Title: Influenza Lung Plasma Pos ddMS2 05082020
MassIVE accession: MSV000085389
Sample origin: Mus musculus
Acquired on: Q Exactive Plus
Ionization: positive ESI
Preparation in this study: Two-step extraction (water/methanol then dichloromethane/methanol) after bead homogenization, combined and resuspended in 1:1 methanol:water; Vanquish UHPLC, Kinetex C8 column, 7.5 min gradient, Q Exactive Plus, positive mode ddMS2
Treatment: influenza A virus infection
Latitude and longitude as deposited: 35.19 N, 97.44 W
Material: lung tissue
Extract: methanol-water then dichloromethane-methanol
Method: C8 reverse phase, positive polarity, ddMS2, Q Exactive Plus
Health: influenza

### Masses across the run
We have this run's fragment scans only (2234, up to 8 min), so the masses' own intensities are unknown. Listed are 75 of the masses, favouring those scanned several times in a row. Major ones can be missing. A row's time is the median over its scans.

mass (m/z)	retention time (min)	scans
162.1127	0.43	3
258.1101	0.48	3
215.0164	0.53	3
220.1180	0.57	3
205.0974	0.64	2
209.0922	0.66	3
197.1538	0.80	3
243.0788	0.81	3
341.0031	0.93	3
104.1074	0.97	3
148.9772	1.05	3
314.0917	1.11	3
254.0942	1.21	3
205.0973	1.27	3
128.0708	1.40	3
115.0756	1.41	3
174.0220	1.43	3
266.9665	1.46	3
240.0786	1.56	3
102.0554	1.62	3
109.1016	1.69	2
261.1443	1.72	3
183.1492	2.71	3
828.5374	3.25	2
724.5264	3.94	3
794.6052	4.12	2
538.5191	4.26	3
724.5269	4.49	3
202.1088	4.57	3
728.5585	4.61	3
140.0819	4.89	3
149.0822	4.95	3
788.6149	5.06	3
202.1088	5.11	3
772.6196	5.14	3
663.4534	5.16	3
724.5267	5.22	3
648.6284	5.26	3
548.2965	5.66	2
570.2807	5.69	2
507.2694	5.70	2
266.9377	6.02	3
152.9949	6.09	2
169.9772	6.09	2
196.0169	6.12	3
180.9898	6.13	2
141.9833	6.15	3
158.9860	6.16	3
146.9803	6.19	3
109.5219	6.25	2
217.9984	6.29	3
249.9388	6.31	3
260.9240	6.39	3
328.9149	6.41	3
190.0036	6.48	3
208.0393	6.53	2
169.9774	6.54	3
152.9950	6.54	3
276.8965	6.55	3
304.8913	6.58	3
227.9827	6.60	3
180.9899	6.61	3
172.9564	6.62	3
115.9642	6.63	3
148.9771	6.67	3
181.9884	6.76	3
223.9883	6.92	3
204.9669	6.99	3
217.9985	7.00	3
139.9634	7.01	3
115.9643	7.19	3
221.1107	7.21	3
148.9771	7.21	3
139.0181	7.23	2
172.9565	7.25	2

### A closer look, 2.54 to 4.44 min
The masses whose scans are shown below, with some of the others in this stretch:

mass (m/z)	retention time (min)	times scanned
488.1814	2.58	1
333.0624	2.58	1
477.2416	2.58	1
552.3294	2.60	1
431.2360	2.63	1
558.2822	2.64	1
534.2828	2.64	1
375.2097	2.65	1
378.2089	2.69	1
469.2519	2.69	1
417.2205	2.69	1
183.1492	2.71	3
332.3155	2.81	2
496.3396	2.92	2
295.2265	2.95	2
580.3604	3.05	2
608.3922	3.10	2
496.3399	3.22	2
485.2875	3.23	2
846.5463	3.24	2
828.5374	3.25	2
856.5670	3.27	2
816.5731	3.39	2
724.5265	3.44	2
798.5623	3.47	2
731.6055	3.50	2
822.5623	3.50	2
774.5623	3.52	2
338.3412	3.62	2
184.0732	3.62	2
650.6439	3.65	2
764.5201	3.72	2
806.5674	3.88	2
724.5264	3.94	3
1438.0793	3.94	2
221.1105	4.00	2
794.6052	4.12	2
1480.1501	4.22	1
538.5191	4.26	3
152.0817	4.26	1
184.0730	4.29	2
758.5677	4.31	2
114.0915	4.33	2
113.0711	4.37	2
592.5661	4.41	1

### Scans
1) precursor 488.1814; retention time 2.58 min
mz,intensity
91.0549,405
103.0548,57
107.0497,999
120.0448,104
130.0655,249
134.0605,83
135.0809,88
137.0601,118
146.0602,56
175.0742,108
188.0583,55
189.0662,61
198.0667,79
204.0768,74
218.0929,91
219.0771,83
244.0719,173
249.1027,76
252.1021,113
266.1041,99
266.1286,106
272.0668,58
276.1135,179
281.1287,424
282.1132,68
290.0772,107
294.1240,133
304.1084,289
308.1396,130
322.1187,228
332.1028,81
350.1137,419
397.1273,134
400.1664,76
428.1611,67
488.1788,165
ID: Likely formula C27H25N3O6 ([M+H]+, ion C27H26N3O6+). Estimated probability 0.72.
Peak assignments:
488.1788 = C27H26N3O6+ (precursor)
428.1611 = C25H22N3O4+ loss of C2H4O2
400.1664 = C24H22N3O3+ loss of C3H4O3
322.1187 = C15H18N2O6+•
308.1396 = C15H20N2O5+•
304.1084 = C15H16N2O5+•
294.1240 = C14H18N2O5+•
282.1132 = C17H16NO3+
276.1135 = C17H14N3O+
266.1286 = C13H18N2O4+•
266.1041 = C13H16NO5+
249.1027 = C16H13N2O+
219.0771 = C11H11N2O3+
218.0929 = C11H12N3O2+
198.0667 = C11H8N3O+
189.0662 = C10H9N2O2+
175.0742 = C9H9N3O+•
146.0602 = C9H8NO+
137.0601 = C8H9O2+
135.0809 = C9H11O+
134.0605 = C8H8NO+
130.0655 = C9H8N+
120.0448 = C7H6NO+
107.0497 = C7H7O+
103.0548 = C8H7+
91.0549 = C7H7+

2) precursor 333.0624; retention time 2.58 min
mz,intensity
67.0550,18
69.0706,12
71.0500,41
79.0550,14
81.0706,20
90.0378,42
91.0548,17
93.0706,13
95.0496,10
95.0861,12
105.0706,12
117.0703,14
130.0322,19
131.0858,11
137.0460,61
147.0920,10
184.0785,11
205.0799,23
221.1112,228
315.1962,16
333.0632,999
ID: Small ions: 117.0703 C9H9+, 105.0706 C8H9+, 95.0861 C7H11+, 93.0706 C7H9+, 91.0548 C7H7+, 81.0706 C6H9+, 79.0550 C6H7+, 71.0500 C4H7O+, 69.0706 C5H9+, 67.0550 C5H7+. No formula scored well. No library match.

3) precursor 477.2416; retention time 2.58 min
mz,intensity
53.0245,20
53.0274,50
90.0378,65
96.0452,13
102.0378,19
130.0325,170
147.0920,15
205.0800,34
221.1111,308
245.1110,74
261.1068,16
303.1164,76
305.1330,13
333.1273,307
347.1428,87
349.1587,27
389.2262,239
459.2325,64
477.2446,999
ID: Losses from the precursor: H2O to 459.2325. Ranked ion formulas (unconfirmed): C25H37N2O5S+ 0.82. The first would be C25H36N2O5S as [M+H]+. Under C25H37N2O5S+: assigned ions: 459.2325 C25H35N2O4S+, 349.1587 C18H25N2O3S+, 333.1273 C17H21N2O3S+, 305.1330 C16H21N2O2S+, 261.1068 C14H17N2OS+, 245.1110 C14H17N2S+, 221.1111 C12H17N2S+, 205.0800 C11H13N2S+, 147.0920 C9H11N2+, 130.0325 C5H8NOS+, 102.0378 C4H8NS+, 96.0452 C5H6NO+, 90.0378 C3H8NS+. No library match.

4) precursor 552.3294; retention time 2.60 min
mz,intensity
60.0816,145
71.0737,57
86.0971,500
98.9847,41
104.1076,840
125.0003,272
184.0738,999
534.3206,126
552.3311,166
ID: Tentatively the lipid LPC 18:2;O2 (C26H50NO9P, [M+H]+). Estimated probability 0.90.
Peak assignments:
552.3311 = C26H51NO9P+ (precursor)
534.3206 = C26H49NO8P+ loss of H2O
184.0738 = C5H15NO4P+
125.0003 = C2H6O4P+
104.1076 = C5H14NO+
98.9847 = H4O4P+
86.0971 = C5H12N+
60.0816 = C3H10N+

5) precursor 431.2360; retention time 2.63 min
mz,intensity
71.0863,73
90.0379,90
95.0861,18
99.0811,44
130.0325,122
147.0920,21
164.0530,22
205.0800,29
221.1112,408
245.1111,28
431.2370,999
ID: Ranked ion formulas (unconfirmed): C24H35N2O3S+ 0.83. The first would be C24H34N2O3S as [M+H]+. Under C24H35N2O3S+: fragments: 245.1111 C14H17N2S+, 221.1112 C12H17N2S+, 205.0800 C11H13N2S+, 164.0530 C9H10NS+, 147.0920 C9H11N2+, 130.0325 C5H8NOS+, 99.0811 C6H11O+, 95.0861 C7H11+, 90.0379 C3H8NS+, 71.0863 C5H11+. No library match.

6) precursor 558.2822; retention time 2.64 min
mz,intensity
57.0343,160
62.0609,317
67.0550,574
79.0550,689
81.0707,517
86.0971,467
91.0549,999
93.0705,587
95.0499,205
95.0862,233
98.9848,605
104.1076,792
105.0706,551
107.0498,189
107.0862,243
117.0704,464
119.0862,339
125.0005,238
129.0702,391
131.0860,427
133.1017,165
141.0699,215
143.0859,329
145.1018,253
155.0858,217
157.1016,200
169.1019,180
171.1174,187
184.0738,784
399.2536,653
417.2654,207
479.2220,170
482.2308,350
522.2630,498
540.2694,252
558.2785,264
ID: Losses from the precursor: 2 H2O to 522.2630, C2H8NO4P to 417.2654. Ranked ion formulas (unconfirmed): C27H45NO9P+ 0.83. The first would be C27H44NO9P as [M+H]+. Under C27H45NO9P+: fragment formulas: 522.2630 C27H41NO7P+, 482.2308 C24H37NO7P+, 479.2220 C25H36O7P+, 184.0738 C5H15NO4P+, 171.1174 C13H15+, 169.1019 C13H13+, 157.1016 C12H13+, 155.0858 C12H11+, 145.1018 C11H13+, 143.0859 C11H11+, 141.0699 C11H9+, 133.1017 C10H13+, 131.0860 C10H11+, 129.0702 C10H9+, 125.0005 C2H6O4P+, 119.0862 C9H11+, 117.0704 C9H9+, 107.0862 C8H11+, 107.0498 C7H7O+, 105.0706 C8H9+, 104.1076 C5H14NO+, 98.9848 H4O4P+, 95.0862 C7H11+, 95.0499 C6H7O+, 93.0705 C7H9+, 91.0549 C7H7+, 86.0971 C5H12N+, 81.0707 C6H9+, 79.0550 C6H7+, 67.0550 C5H7+, 62.0609 C2H8NO+, 57.0343 C3H5O+. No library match.

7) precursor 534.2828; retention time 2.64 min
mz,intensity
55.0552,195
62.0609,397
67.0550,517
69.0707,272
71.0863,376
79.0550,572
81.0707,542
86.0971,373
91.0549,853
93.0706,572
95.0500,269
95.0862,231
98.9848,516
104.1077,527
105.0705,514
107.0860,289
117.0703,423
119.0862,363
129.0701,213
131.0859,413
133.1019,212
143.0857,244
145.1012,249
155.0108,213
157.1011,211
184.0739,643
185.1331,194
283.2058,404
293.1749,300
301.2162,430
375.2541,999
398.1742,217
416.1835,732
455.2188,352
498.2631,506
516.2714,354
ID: Best ion formula, uncertain: C25H45NO9P+. Estimated probability 0.52.
Peak assignments:
498.2631 = C25H41NO7P+ loss of 2 H2O
375.2541 = C23H35O4+
283.2058 = C13H32O4P+
185.1331 = C14H17+
184.0739 = C5H15NO4P+
157.1011 = C12H13+
155.0108 = C3H8O5P+
145.1012 = C11H13+
143.0857 = C11H11+
133.1019 = C10H13+
131.0859 = C10H11+
129.0701 = C10H9+
119.0862 = C9H11+
117.0703 = C9H9+
107.0860 = C8H11+
105.0705 = C8H9+
104.1077 = C5H14NO+
98.9848 = H4O4P+
95.0862 = C7H11+
95.0500 = C6H7O+
93.0706 = C7H9+
91.0549 = C7H7+
86.0971 = C5H12N+
81.0707 = C6H9+
79.0550 = C6H7+
71.0863 = C5H11+
69.0707 = C5H9+
67.0550 = C5H7+
62.0609 = C2H8NO+
55.0552 = C4H7+

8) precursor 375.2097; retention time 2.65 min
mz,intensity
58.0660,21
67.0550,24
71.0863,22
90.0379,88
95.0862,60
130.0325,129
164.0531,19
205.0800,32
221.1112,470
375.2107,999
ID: Ranked ion formulas (unconfirmed): C21H31N2O2S+ 0.82. The first would be C21H30N2O2S as [M+H]+. Under C21H31N2O2S+: fragments: 221.1112 C12H17N2S+, 205.0800 C11H13N2S+, 164.0531 C9H10NS+, 130.0325 C5H8NOS+, 95.0862 C7H11+, 90.0379 C3H8NS+, 71.0863 C5H11+, 67.0550 C5H7+, 58.0660 C3H8N+. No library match.

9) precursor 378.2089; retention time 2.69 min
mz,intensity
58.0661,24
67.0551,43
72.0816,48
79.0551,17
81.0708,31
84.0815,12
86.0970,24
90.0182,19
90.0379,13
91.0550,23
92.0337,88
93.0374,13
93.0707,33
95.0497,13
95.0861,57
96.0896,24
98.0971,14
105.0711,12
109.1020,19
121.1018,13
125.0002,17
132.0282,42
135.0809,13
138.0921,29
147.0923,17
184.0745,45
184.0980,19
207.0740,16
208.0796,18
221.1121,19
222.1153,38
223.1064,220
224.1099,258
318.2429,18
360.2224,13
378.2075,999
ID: Small ions: 147.0923 C9H11N2+, 138.0921 C8H12NO+, 109.1020 C8H13+, 98.0971 C6H12N+, 95.0861 C7H11+, 93.0707 C7H9+, 91.0550 C7H7+, 86.0970 C5H12N+, 81.0708 C6H9+, 79.0551 C6H7+, 72.0816 C4H10N+, 67.0551 C5H7+, 58.0661 C3H8N+. No formula scored well. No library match.

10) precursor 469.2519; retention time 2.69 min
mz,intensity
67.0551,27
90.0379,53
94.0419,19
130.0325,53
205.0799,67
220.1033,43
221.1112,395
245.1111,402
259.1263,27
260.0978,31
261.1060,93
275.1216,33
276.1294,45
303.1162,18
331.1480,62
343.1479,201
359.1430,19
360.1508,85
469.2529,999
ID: Ranked ion formulas (unconfirmed): C27H37N2O3S+ 0.67. The first would be C27H36N2O3S as [M+H]+. Under C27H37N2O3S+: assigned product ions: 359.1430 C19H23N2O3S+, 343.1479 C19H23N2O2S+, 331.1480 C18H23N2O2S+, 275.1216 C15H19N2OS+, 261.1060 C14H17N2OS+, 245.1111 C14H17N2S+, 221.1112 C12H17N2S+, 205.0799 C11H13N2S+, 130.0325 C5H8NOS+, 90.0379 C3H8NS+, 67.0551 C5H7+. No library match.

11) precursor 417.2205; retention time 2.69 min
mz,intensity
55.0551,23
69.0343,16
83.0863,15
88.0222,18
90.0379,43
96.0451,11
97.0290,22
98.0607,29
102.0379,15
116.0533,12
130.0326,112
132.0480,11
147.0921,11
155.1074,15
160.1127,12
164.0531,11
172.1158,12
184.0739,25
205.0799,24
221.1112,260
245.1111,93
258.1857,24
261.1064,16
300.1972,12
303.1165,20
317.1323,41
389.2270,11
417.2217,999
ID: Ranked ion formulas (unconfirmed): C23H33N2O3S+ 0.67. The first would be C23H32N2O3S as [M+H]+. Under C23H33N2O3S+: assigned ions: 389.2270 C22H33N2O2S+, 317.1323 C17H21N2O2S+, 303.1165 C16H19N2O2S+, 300.1972 C19H26NO2+, 261.1064 C14H17N2OS+, 258.1857 C17H24NO+, 245.1111 C14H17N2S+, 221.1112 C12H17N2S+, 205.0799 C11H13N2S+, 172.1158 C9H18NS+, 164.0531 C9H10NS+, 160.1127 C11H14N+, 155.1074 C9H15O2+, 147.0921 C9H11N2+, 132.0480 C5H10NOS+, 130.0326 C5H8NOS+, 116.0533 C5H10NS+, 102.0379 C4H8NS+, 98.0607 C5H8NO+, 97.0290 C5H5O2+, 96.0451 C5H6NO+, 90.0379 C3H8NS+, 88.0222 C3H6NS+, 83.0863 C6H11+, 69.0343 C4H5O+, 55.0551 C4H7+. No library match.

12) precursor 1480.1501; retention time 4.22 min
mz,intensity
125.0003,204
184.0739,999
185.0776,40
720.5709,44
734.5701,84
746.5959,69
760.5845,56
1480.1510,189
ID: Tentatively the lipid SM 36:2;O2 (C41H81N2O6P, [2M+Na]+). This ion alone may not settle the call. Estimated probability 0.65.

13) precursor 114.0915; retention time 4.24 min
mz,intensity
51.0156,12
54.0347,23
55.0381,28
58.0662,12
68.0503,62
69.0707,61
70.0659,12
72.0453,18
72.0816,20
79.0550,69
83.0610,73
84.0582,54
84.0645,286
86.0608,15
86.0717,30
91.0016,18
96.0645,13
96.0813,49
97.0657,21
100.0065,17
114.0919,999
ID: The ion is C6H12NO+.

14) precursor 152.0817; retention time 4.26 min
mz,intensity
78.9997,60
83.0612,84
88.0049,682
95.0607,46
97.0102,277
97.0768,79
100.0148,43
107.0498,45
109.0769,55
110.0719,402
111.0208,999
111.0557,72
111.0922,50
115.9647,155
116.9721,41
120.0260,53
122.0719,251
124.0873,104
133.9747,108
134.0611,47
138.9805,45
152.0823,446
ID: Best ion formula, uncertain: C7H10N3O+. A better scan would help confirm this.

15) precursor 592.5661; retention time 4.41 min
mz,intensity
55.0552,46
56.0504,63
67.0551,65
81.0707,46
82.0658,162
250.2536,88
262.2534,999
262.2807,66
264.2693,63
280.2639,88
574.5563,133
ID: Tentatively the lipid Cer 38:2;O2 (C38H73NO3, [M+H]+). Estimated probability 0.62.
Peak assignments:
280.2639 = C18H34NO+
264.2693 = C18H34N+
262.2534 = C18H32N+
250.2536 = C17H32N+
82.0658 = C5H8N+
81.0707 = C6H9+
67.0551 = C5H7+
56.0504 = C3H6N+
55.0552 = C4H7+

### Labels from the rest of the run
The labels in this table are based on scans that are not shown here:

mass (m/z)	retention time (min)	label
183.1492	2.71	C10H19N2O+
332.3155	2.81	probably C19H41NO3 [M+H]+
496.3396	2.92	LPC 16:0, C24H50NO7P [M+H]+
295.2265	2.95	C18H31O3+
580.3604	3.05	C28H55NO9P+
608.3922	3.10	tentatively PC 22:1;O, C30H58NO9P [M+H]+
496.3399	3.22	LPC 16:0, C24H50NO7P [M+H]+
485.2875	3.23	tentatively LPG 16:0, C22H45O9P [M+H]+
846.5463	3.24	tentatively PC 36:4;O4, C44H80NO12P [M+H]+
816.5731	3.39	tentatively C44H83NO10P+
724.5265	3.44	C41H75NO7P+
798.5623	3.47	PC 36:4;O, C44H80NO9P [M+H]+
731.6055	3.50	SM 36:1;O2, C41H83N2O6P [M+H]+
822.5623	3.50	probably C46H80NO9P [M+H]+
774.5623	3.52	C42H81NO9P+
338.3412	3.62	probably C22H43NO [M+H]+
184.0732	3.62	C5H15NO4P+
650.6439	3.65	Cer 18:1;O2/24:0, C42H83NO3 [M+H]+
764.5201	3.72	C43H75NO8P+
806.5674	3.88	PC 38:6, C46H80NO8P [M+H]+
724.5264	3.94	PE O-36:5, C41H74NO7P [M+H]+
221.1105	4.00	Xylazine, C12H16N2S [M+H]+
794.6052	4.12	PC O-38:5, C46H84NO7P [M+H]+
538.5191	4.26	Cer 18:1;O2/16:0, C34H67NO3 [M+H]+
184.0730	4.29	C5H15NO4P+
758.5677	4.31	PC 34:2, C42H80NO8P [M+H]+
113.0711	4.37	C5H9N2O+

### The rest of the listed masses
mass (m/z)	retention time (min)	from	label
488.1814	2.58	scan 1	probably C27H25N3O6 [M+H]+
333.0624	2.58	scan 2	unassigned
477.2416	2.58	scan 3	unassigned
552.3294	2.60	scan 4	tentatively LPC 18:2;O2, C26H50NO9P [M+H]+
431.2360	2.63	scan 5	unassigned
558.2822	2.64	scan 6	unassigned
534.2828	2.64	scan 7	tentatively C25H45NO9P+
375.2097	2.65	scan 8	unassigned
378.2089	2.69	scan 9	unassigned
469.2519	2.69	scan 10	unassigned
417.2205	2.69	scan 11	unassigned
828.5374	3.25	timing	probably [M+H-H2O]+ of the molecule that gives 846.5463 (tentatively PC 36:4;O4)
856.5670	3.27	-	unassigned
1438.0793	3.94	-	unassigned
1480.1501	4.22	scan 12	tentatively SM 36:2;O2, C41H81N2O6P [2M+Na]+
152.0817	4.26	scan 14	tentatively C7H10N3O+
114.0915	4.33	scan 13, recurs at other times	probably C6H12NO+ (perhaps background, or a peak's tail)
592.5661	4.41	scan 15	tentatively Cer 38:2;O2, C38H73NO3 [M+H]+

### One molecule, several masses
- At 3.24 min, 2 masses probably come from one molecule, tentatively PC 36:4;O4 (C44H80NO12P): 846.5463 [M+H]+ and 828.5374 [M+H-H2O]+.